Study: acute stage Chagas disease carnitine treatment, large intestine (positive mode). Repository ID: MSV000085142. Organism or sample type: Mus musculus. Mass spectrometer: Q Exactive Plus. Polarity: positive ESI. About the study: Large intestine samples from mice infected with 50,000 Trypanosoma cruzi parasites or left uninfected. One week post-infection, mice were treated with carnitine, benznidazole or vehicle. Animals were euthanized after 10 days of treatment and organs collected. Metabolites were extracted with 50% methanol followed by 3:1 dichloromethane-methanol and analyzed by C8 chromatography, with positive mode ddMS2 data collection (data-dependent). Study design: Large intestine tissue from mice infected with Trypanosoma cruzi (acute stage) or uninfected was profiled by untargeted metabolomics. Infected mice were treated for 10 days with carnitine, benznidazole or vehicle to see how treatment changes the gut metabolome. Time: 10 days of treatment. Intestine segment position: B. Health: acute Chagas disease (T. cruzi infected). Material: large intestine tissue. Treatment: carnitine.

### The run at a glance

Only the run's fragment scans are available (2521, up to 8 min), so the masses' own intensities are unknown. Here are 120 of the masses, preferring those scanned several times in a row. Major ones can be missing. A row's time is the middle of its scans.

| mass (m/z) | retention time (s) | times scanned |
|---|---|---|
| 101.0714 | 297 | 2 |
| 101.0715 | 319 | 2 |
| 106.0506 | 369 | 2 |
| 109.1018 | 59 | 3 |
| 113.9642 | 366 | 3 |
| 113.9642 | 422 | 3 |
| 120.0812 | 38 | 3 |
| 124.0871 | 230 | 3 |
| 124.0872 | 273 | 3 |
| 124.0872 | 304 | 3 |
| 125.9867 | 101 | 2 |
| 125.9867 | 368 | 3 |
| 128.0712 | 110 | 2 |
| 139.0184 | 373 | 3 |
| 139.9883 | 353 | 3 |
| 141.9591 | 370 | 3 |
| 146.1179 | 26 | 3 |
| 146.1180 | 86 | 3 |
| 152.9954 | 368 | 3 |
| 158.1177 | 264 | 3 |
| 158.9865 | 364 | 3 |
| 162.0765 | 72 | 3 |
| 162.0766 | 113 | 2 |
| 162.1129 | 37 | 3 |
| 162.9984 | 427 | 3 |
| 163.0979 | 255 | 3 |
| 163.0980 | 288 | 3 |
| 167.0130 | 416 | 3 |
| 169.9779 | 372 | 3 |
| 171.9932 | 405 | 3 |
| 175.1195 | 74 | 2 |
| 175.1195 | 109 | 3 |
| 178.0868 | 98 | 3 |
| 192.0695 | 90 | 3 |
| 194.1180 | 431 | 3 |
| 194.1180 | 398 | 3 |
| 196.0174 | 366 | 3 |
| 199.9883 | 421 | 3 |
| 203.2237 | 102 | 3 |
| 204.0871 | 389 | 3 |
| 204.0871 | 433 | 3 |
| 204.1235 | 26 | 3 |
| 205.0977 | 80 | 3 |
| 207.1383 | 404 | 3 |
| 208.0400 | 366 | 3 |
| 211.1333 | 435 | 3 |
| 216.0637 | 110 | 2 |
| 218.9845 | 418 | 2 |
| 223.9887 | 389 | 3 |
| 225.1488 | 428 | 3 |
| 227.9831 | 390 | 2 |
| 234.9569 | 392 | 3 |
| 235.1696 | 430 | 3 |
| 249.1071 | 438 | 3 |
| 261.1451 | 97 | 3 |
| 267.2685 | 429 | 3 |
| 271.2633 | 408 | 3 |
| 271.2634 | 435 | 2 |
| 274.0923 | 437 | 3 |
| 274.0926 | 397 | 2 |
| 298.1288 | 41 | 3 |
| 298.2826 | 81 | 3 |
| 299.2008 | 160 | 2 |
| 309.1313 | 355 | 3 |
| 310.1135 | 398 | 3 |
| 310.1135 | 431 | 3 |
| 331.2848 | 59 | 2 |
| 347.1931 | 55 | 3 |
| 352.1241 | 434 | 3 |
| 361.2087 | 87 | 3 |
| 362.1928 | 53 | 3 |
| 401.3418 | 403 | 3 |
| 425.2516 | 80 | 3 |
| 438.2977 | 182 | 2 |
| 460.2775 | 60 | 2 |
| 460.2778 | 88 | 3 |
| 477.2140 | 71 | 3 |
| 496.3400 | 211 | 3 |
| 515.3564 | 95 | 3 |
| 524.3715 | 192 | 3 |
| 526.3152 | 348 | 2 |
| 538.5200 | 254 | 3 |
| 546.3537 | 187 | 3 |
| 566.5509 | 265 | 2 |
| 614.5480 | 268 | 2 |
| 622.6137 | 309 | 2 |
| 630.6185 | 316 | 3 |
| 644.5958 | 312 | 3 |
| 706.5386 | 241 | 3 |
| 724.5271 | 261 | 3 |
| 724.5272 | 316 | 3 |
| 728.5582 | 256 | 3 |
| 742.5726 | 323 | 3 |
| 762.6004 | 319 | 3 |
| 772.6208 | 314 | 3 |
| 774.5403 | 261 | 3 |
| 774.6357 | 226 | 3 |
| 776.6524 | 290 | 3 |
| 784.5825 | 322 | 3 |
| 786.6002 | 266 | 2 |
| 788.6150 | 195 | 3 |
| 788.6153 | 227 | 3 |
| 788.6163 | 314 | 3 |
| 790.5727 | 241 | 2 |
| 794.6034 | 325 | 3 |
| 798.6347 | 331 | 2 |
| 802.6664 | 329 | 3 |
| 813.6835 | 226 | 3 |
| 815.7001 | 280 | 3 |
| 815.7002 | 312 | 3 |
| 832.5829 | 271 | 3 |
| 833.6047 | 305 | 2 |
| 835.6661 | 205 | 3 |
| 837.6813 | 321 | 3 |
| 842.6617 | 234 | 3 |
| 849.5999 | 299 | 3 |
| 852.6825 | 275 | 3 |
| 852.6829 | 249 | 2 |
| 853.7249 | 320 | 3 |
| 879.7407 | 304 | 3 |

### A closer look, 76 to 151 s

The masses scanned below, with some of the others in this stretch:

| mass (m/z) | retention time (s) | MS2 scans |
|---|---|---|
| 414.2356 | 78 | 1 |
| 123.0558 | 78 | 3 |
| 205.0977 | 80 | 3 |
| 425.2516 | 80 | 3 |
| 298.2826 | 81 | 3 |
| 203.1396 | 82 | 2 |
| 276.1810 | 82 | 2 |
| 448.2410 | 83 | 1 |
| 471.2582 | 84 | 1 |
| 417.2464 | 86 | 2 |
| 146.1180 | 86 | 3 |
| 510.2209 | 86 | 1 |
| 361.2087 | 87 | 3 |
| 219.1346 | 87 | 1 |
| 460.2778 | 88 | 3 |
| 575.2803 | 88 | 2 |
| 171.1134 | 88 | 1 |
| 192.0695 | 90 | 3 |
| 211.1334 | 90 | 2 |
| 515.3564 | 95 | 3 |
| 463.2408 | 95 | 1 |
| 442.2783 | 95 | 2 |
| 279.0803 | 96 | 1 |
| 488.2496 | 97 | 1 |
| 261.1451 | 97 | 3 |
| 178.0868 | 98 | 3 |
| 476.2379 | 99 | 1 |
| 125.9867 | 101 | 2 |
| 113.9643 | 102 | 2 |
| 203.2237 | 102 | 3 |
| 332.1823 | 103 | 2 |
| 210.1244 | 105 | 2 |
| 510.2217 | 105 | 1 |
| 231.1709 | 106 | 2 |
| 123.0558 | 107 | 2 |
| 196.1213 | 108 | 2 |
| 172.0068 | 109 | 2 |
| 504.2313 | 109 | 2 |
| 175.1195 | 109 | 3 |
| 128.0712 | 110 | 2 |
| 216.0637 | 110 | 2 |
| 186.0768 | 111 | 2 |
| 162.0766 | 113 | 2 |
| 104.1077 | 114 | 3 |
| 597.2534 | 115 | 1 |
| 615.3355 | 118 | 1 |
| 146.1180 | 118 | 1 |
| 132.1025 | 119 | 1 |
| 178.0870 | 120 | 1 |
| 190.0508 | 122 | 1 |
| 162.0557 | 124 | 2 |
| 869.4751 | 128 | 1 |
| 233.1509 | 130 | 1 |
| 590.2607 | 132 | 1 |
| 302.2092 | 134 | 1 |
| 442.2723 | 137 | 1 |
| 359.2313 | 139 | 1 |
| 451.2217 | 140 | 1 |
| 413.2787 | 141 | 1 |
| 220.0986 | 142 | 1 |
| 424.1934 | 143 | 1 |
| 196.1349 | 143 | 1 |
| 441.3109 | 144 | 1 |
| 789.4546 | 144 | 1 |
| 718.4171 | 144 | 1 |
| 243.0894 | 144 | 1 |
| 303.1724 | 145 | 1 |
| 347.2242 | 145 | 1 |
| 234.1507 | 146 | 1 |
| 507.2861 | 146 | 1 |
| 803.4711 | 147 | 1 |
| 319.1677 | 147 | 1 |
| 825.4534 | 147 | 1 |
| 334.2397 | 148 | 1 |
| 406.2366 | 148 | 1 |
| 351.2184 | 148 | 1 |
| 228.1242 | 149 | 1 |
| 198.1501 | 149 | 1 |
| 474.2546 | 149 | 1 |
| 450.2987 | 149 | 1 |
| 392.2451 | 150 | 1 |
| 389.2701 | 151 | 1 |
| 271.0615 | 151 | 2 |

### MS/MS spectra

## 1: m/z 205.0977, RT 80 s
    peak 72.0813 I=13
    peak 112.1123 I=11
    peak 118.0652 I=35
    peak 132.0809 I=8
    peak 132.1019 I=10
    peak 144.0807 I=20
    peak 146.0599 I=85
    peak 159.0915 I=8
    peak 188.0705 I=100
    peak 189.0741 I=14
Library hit: Tryptophan; C11H12N2O2; [M+H]+; NC(Cc1c[nH]c2ccccc12)C(=O)O.
Annotated peaks: 118.0652 C8H8N+ loss of C3H5NO2 | 132.0809 C9H10N+ loss of C2H3NO2 | 144.0807 C10H10N+ loss of CH3NO2 | 146.0599 C9H8NO+ loss of C2H5NO | 159.0915 C10H11N2+ tryptophan immonium | 188.0705 C11H10NO2+ loss of NH3

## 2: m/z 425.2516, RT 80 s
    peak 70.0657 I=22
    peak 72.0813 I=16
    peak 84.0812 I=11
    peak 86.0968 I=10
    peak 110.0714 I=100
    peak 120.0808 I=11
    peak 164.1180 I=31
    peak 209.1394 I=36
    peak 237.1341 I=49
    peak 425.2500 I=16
C19H33N6O5+; most likely C19H32N6O5 as [M+H]+. No structure assigned. Class: Polypeptides.
Annotated peaks: 70.0657 C4H8N+ | 72.0813 C4H10N+ | 84.0812 C5H10N+ | 86.0968 C5H12N+ | 110.0714 C5H8N3+ | 120.0808 C8H10N+ | 164.1180 C9H14N3+ | 237.1341 C11H17N4O2+ | 425.2500 C19H33N6O5+ precursor
Structure candidates for C19H32N6O5 [M+H]+, most likely first: 0.12 CCC(C)C(NC(=O)C(NC(=O)C(N)Cc1cnc[nH]1)C(C)C)C(=O)NCC(=O)O (in silico) | 0.07 CC(C)CC(NC(=O)C(NC(=O)C(N)Cc1cnc[nH]1)C(C)C)C(=O)NCC(=O)O (in silico) | 0.81 something else

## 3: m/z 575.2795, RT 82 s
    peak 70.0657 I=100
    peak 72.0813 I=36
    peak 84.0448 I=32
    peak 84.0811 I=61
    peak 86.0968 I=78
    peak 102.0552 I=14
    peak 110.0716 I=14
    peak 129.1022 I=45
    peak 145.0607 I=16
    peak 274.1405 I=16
Fragments with one fitting formula: 145.0607 C5H9N2O3+, 102.0552 C4H8NO2+, 86.0968 C5H12N+, 84.0811 C5H10N+, 84.0448 C4H6NO+, 72.0813 C4H10N+, 70.0657 C4H8N+.

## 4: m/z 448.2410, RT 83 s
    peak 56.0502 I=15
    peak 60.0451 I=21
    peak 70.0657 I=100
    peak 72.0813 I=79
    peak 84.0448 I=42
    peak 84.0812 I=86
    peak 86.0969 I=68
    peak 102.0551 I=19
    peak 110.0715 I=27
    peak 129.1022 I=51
Tentative composition C18H34N5O8+.
Annotated peaks: 56.0502 C3H6N+ | 60.0451 C2H6NO+ | 70.0657 C4H8N+ | 72.0813 C4H10N+ | 84.0448 C4H6NO+ | 84.0812 C5H10N+ | 86.0969 C5H12N+ | 102.0551 C4H8NO2+ | 110.0715 C5H8N3+ | 129.1022 C6H13N2O+

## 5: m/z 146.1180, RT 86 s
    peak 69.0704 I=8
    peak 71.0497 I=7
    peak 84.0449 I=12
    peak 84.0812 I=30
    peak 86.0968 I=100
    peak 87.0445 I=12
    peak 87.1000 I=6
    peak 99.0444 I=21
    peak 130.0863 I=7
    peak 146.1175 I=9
The ion is C7H16NO2+. Class: Carboxylic acids and derivatives.
Annotated peaks: 69.0704 C5H9+ loss of C2H7NO2 | 71.0497 C4H7O+ loss of C3H9NO | 84.0449 C4H6NO+ | 84.0812 C5H10N+ loss of C2H6O2 | 86.0968 C5H12N+ loss of C2H4O2 | 87.0445 C4H7O2+ loss of C3H9N | 130.0863 C6H12NO2+ loss of CH4 | 146.1175 C7H16NO2+ precursor

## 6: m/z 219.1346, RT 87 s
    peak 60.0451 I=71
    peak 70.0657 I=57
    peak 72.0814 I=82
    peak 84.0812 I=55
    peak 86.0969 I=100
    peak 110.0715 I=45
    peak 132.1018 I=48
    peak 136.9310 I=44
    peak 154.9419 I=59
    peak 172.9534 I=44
The ion is C9H19N2O4+.
Annotated peaks: 60.0451 C2H6NO+ | 70.0657 C4H8N+ | 72.0814 C4H10N+ | 84.0812 C5H10N+ | 86.0969 C5H12N+ | 132.1018 C6H14NO2+ loss of C3H5NO2
Structure candidates for C9H18N2O4 [M+H]+, most likely first: 0.07 Ser-Ile, CCC(C)C(NC(=O)C(N)CO)C(=O)O | 0.06 Serylleucine, CC(C)CC(NC(=O)C(N)CO)C(=O)O | 0.87 something else

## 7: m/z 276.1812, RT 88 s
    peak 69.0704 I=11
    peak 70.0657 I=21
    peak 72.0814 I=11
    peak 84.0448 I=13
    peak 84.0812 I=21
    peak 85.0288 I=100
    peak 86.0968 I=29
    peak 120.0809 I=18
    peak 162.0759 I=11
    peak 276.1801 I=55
Lipid: CAR 6:0;O (C13H25NO5, [M+H]+).
Annotated peaks: 69.0704 C5H9+ | 70.0657 C4H8N+ | 72.0814 C4H10N+ | 84.0448 C4H6NO+ | 84.0812 C5H10N+ | 85.0288 C4H5O2+ | 86.0968 C5H12N+ | 120.0809 C8H10N+ | 162.0759 C6H12NO4+ | 276.1801 C13H26NO5+ precursor

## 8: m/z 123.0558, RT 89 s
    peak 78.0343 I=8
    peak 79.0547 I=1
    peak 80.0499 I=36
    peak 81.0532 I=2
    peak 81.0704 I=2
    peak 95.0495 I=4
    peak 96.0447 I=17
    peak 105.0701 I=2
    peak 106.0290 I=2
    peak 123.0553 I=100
Nicotinamide, C6H6N2O, [M+H]+, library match (level 2). SMILES NC(=O)c1cccnc1 Could also be Isonicotinamide (NC(=O)c1ccncc1).
Annotated peaks: 78.0343 C5H4N+ loss of CH3NO | 80.0499 C5H6N+ loss of HNCO | 96.0447 C5H6NO+ loss of HCN | 106.0290 C6H4NO+ loss of NH3 | 123.0553 C6H7N2O+ precursor

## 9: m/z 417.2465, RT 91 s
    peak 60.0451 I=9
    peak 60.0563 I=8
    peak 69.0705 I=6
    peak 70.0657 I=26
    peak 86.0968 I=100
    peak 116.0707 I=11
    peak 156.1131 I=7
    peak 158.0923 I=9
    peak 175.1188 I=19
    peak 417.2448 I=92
C17H33N6O6+; most likely C17H32N6O6 as [M+H]+. No structure assigned. Class: Polypeptides.
Annotated peaks: 60.0451 C2H6NO+ | 69.0705 C5H9+ | 70.0657 C4H8N+ | 86.0968 C5H12N+ | 116.0707 C5H10NO2+ | 156.1131 C7H14N3O+ | 158.0923 C6H12N3O2+ | 175.1188 C6H15N4O2+ | 417.2448 C17H33N6O6+ precursor

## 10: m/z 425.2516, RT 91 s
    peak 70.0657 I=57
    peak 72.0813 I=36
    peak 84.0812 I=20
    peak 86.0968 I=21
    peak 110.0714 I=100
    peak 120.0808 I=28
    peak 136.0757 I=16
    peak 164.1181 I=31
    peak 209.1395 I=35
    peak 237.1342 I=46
C19H33N6O5+; most likely C19H32N6O5 as [M+H]+. No structure assigned. Class: Polypeptides.
Annotated peaks: 70.0657 C4H8N+ | 72.0813 C4H10N+ | 84.0812 C5H10N+ | 86.0968 C5H12N+ | 110.0714 C5H8N3+ | 120.0808 C8H10N+ | 136.0757 C8H10NO+ | 164.1181 C9H14N3+ | 237.1342 C11H17N4O2+
Structure candidates for C19H32N6O5 [M+H]+, most likely first: 0.12 CCC(C)C(NC(=O)C(NC(=O)C(N)Cc1cnc[nH]1)C(C)C)C(=O)NCC(=O)O (in silico) | 0.07 CC(C)CC(NC(=O)C(NC(=O)C(N)Cc1cnc[nH]1)C(C)C)C(=O)NCC(=O)O (in silico) | 0.81 something else

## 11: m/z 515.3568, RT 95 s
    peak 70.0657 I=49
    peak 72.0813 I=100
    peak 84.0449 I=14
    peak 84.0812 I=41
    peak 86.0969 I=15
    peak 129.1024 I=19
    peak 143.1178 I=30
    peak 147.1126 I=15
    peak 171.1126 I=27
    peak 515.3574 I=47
C24H47N6O6+; most likely C24H46N6O6 as [M+H]+. No structure assigned.
Annotated peaks: 70.0657 C4H8N+ | 72.0813 C4H10N+ | 84.0449 C4H6NO+ | 84.0812 C5H10N+ | 86.0969 C5H12N+ | 129.1024 C6H13N2O+ | 143.1178 C7H15N2O+ | 147.1126 C6H15N2O2+ | 171.1126 C8H15N2O2+ | 515.3574 C24H47N6O6+ precursor
Structure candidates for C24H46N6O6 [M+H]+, most likely first: 0.18 CC(N)C(=O)NC(C(=O)NC(C(=O)NC(C(=O)NC(CCCCN)C(=O)O)C(C)C)C(C)C)C(C)C (in silico) | 0.82 something else

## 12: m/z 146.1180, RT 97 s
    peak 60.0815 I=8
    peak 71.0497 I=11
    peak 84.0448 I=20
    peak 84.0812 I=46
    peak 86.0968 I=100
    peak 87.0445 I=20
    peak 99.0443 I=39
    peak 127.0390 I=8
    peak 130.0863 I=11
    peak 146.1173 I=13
The ion is C7H16NO2+.
Annotated peaks: 60.0815 C3H10N+ loss of C4H6O2 | 71.0497 C4H7O+ loss of C3H9NO | 84.0448 C4H6NO+ | 84.0812 C5H10N+ loss of C2H6O2 | 86.0968 C5H12N+ loss of C2H4O2 | 87.0445 C4H7O2+ loss of C3H9N | 130.0863 C6H12NO2+ loss of CH4 | 146.1173 C7H16NO2+ precursor

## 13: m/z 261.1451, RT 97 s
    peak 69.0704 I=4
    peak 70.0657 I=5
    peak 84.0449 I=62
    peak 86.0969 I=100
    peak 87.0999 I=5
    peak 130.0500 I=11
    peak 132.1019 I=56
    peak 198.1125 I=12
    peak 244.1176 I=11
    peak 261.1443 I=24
Neutral formula C11H20N2O5 ([M+H]+); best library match gamma-Glutamylleucine, SMILES CC(C)CC(N=C(O)CCC(N)C(=O)O)C(=O)O. No standard was run, so an isomer is possible. Belongs to Carboxylic acids and derivatives.
Annotated peaks: 84.0449 C4H6NO+ | 86.0969 C5H12N+ | 130.0500 C5H8NO3+ | 132.1019 C6H14NO2+ | 198.1125 C10H16NO3+ loss of CH5NO2 | 244.1176 C11H18NO5+ loss of NH3 | 261.1443 C11H21N2O5+ precursor

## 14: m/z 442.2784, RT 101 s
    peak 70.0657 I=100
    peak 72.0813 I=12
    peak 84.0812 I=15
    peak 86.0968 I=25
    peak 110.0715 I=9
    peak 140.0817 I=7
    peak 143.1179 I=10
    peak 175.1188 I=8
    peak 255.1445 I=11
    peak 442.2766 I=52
C19H36N7O5+; most likely C19H35N7O5 as [M+H]+. No structure assigned. Class: Polypeptides.
Annotated peaks: 70.0657 C4H8N+ | 72.0813 C4H10N+ | 84.0812 C5H10N+ | 86.0968 C5H12N+ | 110.0715 C5H8N3+ | 140.0817 C6H10N3O+ | 143.1179 C7H15N2O+ | 175.1188 C6H15N4O2+ | 442.2766 C19H36N7O5+ precursor

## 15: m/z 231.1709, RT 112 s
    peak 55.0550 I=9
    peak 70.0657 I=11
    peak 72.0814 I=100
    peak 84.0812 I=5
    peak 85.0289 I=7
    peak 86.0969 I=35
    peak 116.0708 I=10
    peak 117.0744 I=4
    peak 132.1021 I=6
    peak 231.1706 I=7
[M+H]+ of ValylIsoleucine (C11H22N2O3); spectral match. CCC(C)C(NC(=O)C(N)C(C)C)C(=O)O No standard was run, so an isomer is possible. Compound class: Organic acids and derivatives / Carboxylic acids and derivatives.
Annotated peaks: 55.0550 C4H7+ | 70.0657 C4H8N+ | 72.0814 C4H10N+ | 84.0812 C5H10N+ | 86.0969 C5H12N+ | 116.0708 C5H10NO2+ | 132.1021 C6H14NO2+ loss of C5H9NO | 231.1706 C11H23N2O3+ precursor

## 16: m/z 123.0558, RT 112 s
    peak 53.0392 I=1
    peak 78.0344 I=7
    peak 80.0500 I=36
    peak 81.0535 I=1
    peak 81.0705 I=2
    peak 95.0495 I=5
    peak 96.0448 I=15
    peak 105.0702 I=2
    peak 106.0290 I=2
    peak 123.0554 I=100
[M+H]+, C6H6N2O, NC(=O)c1cccnc1, Nicotinamide [level 2] The isomer Isonicotinamide (NC(=O)c1ccncc1) fits about as well. Belongs to Organoheterocyclic compounds / Pyridines and derivatives.
Annotated peaks: 53.0392 C4H5+ loss of C2H2N2O | 78.0344 C5H4N+ loss of CH3NO | 80.0500 C5H6N+ loss of HNCO | 96.0448 C5H6NO+ loss of HCN | 106.0290 C6H4NO+ loss of NH3 | 123.0554 C6H7N2O+ precursor

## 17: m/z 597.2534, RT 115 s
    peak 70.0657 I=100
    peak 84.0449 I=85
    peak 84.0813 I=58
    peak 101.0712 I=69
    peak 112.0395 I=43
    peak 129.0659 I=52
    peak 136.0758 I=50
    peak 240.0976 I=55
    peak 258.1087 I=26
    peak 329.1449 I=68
Fragments with one fitting formula: 129.0659 C5H9N2O2+, 112.0395 C5H6NO2+, 101.0712 C4H9N2O+, 84.0813 C5H10N+, 84.0449 C4H6NO+, 70.0657 C4H8N+.

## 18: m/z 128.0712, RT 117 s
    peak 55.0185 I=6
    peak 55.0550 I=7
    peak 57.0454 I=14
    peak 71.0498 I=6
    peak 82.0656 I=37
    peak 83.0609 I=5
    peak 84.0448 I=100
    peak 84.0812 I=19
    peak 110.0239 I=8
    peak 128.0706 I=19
The ion is C6H10NO2+.
Annotated peaks: 55.0185 C3H3O+ loss of C3H7NO | 55.0550 C4H7+ loss of C2H3NO2 | 71.0498 C4H7O+ loss of C2H3NO | 82.0656 C5H8N+ loss of CH2O2 | 84.0448 C4H6NO+ loss of C2H4O | 84.0812 C5H10N+ loss of CO2 | 128.0706 C6H10NO2+ precursor

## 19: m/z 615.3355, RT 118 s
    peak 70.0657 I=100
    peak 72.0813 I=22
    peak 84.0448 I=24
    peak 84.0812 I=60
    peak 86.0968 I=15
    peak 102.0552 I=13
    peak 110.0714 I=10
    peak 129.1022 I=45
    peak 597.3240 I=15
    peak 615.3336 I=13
Neutral losses: H2O to 597.3240. Fragments with one fitting formula: 110.0714 C5H8N3+, 102.0552 C4H8NO2+, 86.0968 C5H12N+, 84.0812 C5H10N+, 84.0448 C4H6NO+, 72.0813 C4H10N+, 70.0657 C4H8N+. Ranked ion formulas (unconfirmed): C27H47N6O10+ 0.31.

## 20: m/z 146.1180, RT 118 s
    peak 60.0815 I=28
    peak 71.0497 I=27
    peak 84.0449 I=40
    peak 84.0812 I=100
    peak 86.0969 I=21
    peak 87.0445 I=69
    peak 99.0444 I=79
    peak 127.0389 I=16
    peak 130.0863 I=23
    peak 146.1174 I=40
The ion is C7H16NO2+.
Annotated peaks: 60.0815 C3H10N+ loss of C4H6O2 | 71.0497 C4H7O+ loss of C3H9NO | 84.0449 C4H6NO+ | 84.0812 C5H10N+ loss of C2H6O2 | 86.0969 C5H12N+ loss of C2H4O2 | 87.0445 C4H7O2+ loss of C3H9N | 130.0863 C6H12NO2+ loss of CH4 | 146.1174 C7H16NO2+ precursor

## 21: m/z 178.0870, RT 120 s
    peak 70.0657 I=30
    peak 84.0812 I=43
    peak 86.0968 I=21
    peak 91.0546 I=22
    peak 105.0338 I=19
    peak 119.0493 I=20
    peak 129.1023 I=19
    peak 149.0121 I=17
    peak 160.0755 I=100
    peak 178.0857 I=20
Tentative composition C10H12NO2+.
Annotated peaks: 70.0657 C4H8N+ | 91.0546 C7H7+ loss of C3H5NO2 | 105.0338 C7H5O+ loss of C3H7NO | 119.0493 C8H7O+ loss of C2H5NO | 160.0755 C10H10NO+ loss of H2O | 178.0857 C10H12NO2+ precursor

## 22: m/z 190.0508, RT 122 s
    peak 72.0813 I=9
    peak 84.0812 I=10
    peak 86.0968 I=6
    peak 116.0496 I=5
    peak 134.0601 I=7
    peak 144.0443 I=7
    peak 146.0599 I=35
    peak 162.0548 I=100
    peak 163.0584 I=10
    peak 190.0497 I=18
Likely Kynurenic acid, O=C(O)c1cc(=O)c2ccccc2[nH]1 (C10H7NO3, [M+H]+).
Annotated peaks: 116.0496 C8H6N+ loss of C2H2O3 | 134.0601 C8H8NO+ loss of C2O2 | 144.0443 C9H6NO+ loss of CH2O2 | 146.0599 C9H8NO+ loss of CO2 | 162.0548 C9H8NO2+ loss of CO | 190.0497 C10H8NO3+ precursor
Structure candidates for C10H7NO3 [M+H]+, most likely first: 0.72 Kynurenic acid, O=C(O)c1cc(=O)c2ccccc2[nH]1 | 0.28 something else

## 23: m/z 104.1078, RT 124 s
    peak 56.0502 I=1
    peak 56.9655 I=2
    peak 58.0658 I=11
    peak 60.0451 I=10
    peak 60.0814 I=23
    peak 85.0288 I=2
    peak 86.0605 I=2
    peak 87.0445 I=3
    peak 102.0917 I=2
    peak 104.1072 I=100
Tentative composition C5H14NO+.
Annotated peaks: 56.0502 C3H6N+ | 58.0658 C3H8N+ loss of C2H6O | 60.0451 C2H6NO+ loss of C3H8 | 60.0814 C3H10N+ loss of C2H4O | 104.1072 C5H14NO+ precursor

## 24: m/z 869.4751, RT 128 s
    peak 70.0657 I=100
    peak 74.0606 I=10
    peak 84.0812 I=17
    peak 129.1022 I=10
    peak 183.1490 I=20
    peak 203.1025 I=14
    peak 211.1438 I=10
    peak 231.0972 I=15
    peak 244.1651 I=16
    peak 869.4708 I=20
Tentatively CC(C)CC(NC(=O)C1CCCN1C(=O)C(C)NC(=O)C(CCC(=O)O)NC(=O)C(N)C(C)O)C(=O)NC(CC(N)=O)C(=O)N1CCCC1C(=O)NC(CCCCN)C(=O)O or a related isomer (C38H64N10O13, [M+H]+). Class: Polypeptides.
Annotated peaks: 70.0657 C4H8N+ | 74.0606 C3H8NO+ | 84.0812 C5H10N+ | 129.1022 C6H13N2O+ | 183.1490 C10H19N2O+ | 203.1025 C8H15N2O4+ | 211.1438 C11H19N2O2+ | 231.0972 C9H15N2O5+ | 244.1651 C11H22N3O3+ | 869.4708 C38H65N10O13+ precursor
Structure candidates for C38H64N10O13 [M+H]+, most likely first: 0.35 CC(C)CC(NC(=O)C1CCCN1C(=O)C(C)NC(=O)C(CCC(=O)O)NC(=O)C(N)C(C)O)C(=O)NC(CC(N)=O)C(=O)N1CCCC1C(=O)NC(CCCCN)C(=O)O | 0.03 CCC(C)C(NC(=O)C1CCCN1C(=O)C(C)NC(=O)C(CCC(=O)O)NC(=O)C(N)C(C)O)C(=O)NC(CC(N)=O)C(=O)N1CCCC1C(=O)NC(CCCCN)C(=O)O (in silico) | 0.62 something else

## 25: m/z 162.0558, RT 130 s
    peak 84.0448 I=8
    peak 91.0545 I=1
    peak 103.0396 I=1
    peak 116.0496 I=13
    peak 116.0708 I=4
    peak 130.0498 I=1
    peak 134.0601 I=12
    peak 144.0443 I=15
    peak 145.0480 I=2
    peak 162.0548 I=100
C9H8NO2+; most likely C9H7NO2 as [M+H]+. No structure assigned.
Annotated peaks: 91.0545 C7H7+ loss of C2HNO2 | 116.0496 C8H6N+ loss of CH2O2 | 134.0601 C8H8NO+ loss of CO | 144.0443 C9H6NO+ loss of H2O | 162.0548 C9H8NO2+ precursor
Structure candidates for C9H7NO2 [M+H]+, most likely first: 0.15 2,8-Quinolinediol, O=c1ccc2cccc(O)c2[nH]1 | 0.10 Quinoline-4,8-diol, Oc1ccnc2c(O)cccc12 | 0.04 3-hydroxy-1H-quinolin-2-one, O=c1[nH]c2ccccc2cc1O | 0.04 4,6-Dihydroxyquinoline, O=c1cc[nH]c2ccc(O)cc12 | 0.03 1,5-isoquinolinediol, O=c1[nH]ccc2c(O)cccc12 | 0.64 something else

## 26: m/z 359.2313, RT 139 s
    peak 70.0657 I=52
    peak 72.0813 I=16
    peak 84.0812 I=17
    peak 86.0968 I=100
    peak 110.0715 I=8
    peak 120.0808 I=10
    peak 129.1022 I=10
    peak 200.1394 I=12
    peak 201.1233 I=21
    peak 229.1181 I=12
Tentatively Asn-Leu-Ile, CCC(C)C(NC(=O)C(CC(C)C)NC(=O)C(N)CC(N)=O)C(=O)O or a related isomer (C16H30N4O5, [M+H]+).
Annotated peaks: 70.0657 C4H8N+ | 72.0813 C4H10N+ | 84.0812 C5H10N+ | 86.0968 C5H12N+ | 110.0715 C5H8N3+ | 120.0808 C8H10N+ | 129.1022 C6H13N2O+ | 200.1394 C9H18N3O2+ | 201.1233 C9H17N2O3+ | 229.1181 C10H17N2O4+

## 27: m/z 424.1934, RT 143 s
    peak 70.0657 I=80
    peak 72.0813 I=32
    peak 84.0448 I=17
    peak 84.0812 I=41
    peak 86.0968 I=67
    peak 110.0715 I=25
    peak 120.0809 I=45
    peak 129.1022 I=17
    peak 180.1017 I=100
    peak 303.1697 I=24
Fragments with one fitting formula: 120.0809 C8H10N+, 110.0715 C5H8N3+, 86.0968 C5H12N+, 84.0812 C5H10N+, 84.0448 C4H6NO+, 72.0813 C4H10N+, 70.0657 C4H8N+. Ranked ion formulas (unconfirmed): C16H30N3O10+ 0.23.

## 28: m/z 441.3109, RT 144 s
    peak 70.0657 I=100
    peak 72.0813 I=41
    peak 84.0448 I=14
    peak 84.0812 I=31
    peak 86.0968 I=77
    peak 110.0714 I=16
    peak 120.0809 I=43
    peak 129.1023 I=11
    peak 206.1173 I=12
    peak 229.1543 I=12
Ranked ion formulas (unconfirmed): C27H41N2O3+ 0.61. Top candidate: [M+H]+ of C27H40N2O3. If C27H41N2O3+: assigned ions: 229.1543 C11H21N2O3+, 206.1173 C12H16NO2+, 129.1023 C6H13N2O+, 120.0809 C8H10N+, 86.0968 C5H12N+, 84.0812 C5H10N+, 84.0448 C4H6NO+, 72.0813 C4H10N+, 70.0657 C4H8N+.

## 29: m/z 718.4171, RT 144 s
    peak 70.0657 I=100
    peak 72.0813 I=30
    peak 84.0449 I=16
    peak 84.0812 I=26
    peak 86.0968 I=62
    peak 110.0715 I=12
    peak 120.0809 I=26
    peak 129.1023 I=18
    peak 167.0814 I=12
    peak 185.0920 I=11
C35H56N7O9+; most likely C35H55N7O9 as [M+H]+. No structure assigned.
Annotated peaks: 70.0657 C4H8N+ | 72.0813 C4H10N+ | 84.0449 C4H6NO+ | 84.0812 C5H10N+ | 86.0968 C5H12N+ | 110.0715 C5H8N3+ | 120.0809 C8H10N+ | 129.1023 C6H13N2O+ | 167.0814 C8H11N2O2+ | 185.0920 C8H13N2O3+

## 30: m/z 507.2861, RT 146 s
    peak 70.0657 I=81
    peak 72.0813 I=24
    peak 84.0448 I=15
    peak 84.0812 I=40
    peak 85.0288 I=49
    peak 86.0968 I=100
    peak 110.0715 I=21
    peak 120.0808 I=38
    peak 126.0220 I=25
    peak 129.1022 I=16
Fragments with one fitting formula: 120.0808 C8H10N+, 110.0715 C5H8N3+, 86.0968 C5H12N+, 85.0288 C4H5O2+, 84.0812 C5H10N+, 84.0448 C4H6NO+, 72.0813 C4H10N+, 70.0657 C4H8N+. Ranked ion formulas (unconfirmed): C30H39N2O5+ 0.43.

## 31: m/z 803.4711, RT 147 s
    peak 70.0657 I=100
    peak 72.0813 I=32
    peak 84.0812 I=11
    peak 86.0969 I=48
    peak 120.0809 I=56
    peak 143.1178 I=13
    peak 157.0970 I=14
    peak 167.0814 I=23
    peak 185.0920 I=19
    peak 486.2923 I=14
Tentative composition C39H63N8O10+.
Annotated peaks: 70.0657 C4H8N+ | 72.0813 C4H10N+ | 84.0812 C5H10N+ | 86.0969 C5H12N+ | 120.0809 C8H10N+ | 143.1178 C7H15N2O+ | 157.0970 C7H13N2O2+ | 167.0814 C8H11N2O2+ | 185.0920 C8H13N2O3+ | 486.2923 C22H40N5O7+

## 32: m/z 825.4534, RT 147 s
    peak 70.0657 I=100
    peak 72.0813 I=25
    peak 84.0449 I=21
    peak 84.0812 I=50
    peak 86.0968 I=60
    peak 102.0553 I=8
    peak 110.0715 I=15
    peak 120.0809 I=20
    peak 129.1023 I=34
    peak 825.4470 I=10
Fragments with one fitting formula: 120.0809 C8H10N+, 110.0715 C5H8N3+, 102.0553 C4H8NO2+, 86.0968 C5H12N+, 84.0812 C5H10N+, 84.0449 C4H6NO+, 72.0813 C4H10N+, 70.0657 C4H8N+.

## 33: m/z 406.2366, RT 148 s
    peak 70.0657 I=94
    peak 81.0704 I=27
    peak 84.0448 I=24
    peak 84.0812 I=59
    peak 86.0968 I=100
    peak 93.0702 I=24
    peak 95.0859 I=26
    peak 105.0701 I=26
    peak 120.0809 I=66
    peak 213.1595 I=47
Fragments with one fitting formula: 120.0809 C8H10N+, 105.0701 C8H9+, 95.0859 C7H11+, 93.0702 C7H9+, 86.0968 C5H12N+, 84.0812 C5H10N+, 84.0448 C4H6NO+, 81.0704 C6H9+, 70.0657 C4H8N+. Ranked ion formulas (unconfirmed): C18H36N3O5S+ 0.24. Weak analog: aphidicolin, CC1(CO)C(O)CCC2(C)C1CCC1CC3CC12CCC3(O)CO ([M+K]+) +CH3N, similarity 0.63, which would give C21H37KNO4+.

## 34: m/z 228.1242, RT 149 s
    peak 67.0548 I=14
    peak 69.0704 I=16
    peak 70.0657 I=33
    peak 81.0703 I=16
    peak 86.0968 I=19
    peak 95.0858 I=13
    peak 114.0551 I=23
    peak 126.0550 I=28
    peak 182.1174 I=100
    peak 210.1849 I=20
Tentative composition C11H18NO4+.
Annotated peaks: 67.0548 C5H7+ | 69.0704 C5H9+ | 70.0657 C4H8N+ | 81.0703 C6H9+ | 86.0968 C5H12N+ | 95.0858 C7H11+ | 114.0551 C5H8NO2+ | 126.0550 C6H8NO2+ | 182.1174 C10H16NO2+ loss of CH2O2

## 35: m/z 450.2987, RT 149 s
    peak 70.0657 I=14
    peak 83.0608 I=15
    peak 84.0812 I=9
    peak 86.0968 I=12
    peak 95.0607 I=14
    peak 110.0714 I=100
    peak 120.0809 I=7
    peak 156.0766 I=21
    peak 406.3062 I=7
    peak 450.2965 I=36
C24H40N3O5+; most likely C24H39N3O5 as [M+H]+. No structure assigned.
Annotated peaks: 70.0657 C4H8N+ | 83.0608 C4H7N2+ | 84.0812 C5H10N+ | 86.0968 C5H12N+ | 95.0607 C5H7N2+ | 110.0714 C5H8N3+ | 120.0809 C8H10N+ | 156.0766 C6H10N3O2+ | 406.3062 C23H40N3O3+ loss of CO2 | 450.2965 C24H40N3O5+ precursor

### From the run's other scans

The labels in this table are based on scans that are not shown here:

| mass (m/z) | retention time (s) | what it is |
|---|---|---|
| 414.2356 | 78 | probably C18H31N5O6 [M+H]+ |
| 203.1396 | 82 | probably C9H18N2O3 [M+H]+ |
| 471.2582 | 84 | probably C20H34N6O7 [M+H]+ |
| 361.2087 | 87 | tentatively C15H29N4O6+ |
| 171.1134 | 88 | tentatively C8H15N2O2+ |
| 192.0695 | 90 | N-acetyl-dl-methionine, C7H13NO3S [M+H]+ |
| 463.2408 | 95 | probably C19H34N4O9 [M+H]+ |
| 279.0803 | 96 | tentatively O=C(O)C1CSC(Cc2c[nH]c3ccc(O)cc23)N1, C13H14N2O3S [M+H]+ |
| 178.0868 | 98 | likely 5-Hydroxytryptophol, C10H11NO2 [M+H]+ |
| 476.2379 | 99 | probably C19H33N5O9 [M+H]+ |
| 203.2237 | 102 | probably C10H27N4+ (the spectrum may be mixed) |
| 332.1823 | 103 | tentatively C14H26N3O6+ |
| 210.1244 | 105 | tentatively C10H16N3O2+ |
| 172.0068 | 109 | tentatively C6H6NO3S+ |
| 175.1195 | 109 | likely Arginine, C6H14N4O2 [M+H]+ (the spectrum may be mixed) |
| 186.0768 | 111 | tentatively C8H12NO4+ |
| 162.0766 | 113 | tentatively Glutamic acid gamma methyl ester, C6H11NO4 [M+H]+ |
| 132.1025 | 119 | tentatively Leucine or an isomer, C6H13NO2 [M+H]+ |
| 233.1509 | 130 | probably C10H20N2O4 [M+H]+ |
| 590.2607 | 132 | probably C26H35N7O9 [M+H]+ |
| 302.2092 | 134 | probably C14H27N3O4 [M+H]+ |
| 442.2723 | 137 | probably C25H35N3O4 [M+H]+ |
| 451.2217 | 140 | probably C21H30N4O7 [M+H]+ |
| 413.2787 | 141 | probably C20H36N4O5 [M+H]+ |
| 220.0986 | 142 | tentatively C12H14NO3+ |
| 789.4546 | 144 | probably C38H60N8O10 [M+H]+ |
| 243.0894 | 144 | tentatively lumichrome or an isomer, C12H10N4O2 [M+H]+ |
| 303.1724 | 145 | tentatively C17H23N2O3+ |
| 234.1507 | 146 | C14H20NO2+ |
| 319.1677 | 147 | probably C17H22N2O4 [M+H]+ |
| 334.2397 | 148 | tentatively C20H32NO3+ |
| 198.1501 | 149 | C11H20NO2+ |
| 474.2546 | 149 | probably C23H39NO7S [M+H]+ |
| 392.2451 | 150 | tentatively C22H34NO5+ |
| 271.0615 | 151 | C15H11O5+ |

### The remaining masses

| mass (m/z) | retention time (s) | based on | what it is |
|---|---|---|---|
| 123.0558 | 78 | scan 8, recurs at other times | putatively Nicotinamide or an isomer, C6H6N2O [M+H]+ (perhaps background, or a peak's tail) |
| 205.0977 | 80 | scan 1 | putatively Tryptophan, C11H12N2O2 [M+H]+ |
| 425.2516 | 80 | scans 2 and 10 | probably C19H32N6O5 [M+H]+ |
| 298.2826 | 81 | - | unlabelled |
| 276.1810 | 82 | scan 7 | CAR 6:0;O, C13H25NO5 [M+H]+ |
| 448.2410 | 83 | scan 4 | tentatively C18H34N5O8+ |
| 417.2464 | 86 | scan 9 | probably C17H32N6O6 [M+H]+ |
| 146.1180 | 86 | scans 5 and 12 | C7H16NO2+ |
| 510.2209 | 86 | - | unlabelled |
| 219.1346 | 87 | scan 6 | C9H19N2O4+ |
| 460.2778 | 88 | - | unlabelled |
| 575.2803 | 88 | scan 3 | unlabelled |
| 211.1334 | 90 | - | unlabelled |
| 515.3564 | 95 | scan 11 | probably C24H46N6O6 [M+H]+ |
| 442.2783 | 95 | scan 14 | probably C19H35N7O5 [M+H]+ |
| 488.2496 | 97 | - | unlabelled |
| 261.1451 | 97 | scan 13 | putatively gamma-Glutamylleucine or an isomer, C11H20N2O5 [M+H]+ |
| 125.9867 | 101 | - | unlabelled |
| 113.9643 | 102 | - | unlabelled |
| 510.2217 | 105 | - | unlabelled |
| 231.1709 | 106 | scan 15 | putatively ValylIsoleucine or an isomer, C11H22N2O3 [M+H]+ |
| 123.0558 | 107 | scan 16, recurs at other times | putatively Nicotinamide or an isomer, C6H6N2O [M+H]+ (perhaps background, or a peak's tail) |
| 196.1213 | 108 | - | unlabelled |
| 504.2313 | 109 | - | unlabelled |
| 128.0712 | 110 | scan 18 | C6H10NO2+ |
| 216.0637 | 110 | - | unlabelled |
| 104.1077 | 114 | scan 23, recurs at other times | tentatively C5H14NO+ (perhaps background, or a peak's tail) |
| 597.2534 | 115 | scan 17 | unlabelled |
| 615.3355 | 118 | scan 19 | unlabelled |
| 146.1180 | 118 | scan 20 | C7H16NO2+ |
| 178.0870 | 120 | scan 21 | tentatively C10H12NO2+ |
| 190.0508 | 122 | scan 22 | likely Kynurenic acid, C10H7NO3 [M+H]+ |
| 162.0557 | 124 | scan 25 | probably C9H7NO2 [M+H]+ |
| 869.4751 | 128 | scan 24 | tentatively CC(C)CC(NC(=O)C1CCCN1C(=O)C(C)NC(=O)C(CCC(=O)O)NC(=O)C(N)C(C)O)C(=O)NC(CC(N)=O)C(=O)N1CCCC1C(=O)NC(CCCCN)C(=O)O or an isomer, C38H64N10O13 [M+H]+ |
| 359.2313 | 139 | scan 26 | tentatively Asn-Leu-Ile or an isomer, C16H30N4O5 [M+H]+ |
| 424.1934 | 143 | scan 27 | unlabelled |
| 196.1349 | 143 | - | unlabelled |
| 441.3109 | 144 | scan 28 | unlabelled |
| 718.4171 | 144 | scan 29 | probably C35H55N7O9 [M+H]+ |
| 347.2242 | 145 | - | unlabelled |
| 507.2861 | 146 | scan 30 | unlabelled |
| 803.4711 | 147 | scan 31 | tentatively C39H63N8O10+ |
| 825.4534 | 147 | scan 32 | unlabelled |
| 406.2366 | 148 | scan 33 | unlabelled |
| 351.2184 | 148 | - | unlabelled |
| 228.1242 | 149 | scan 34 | tentatively C11H18NO4+ |
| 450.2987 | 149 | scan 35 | probably C24H39N3O5 [M+H]+ |
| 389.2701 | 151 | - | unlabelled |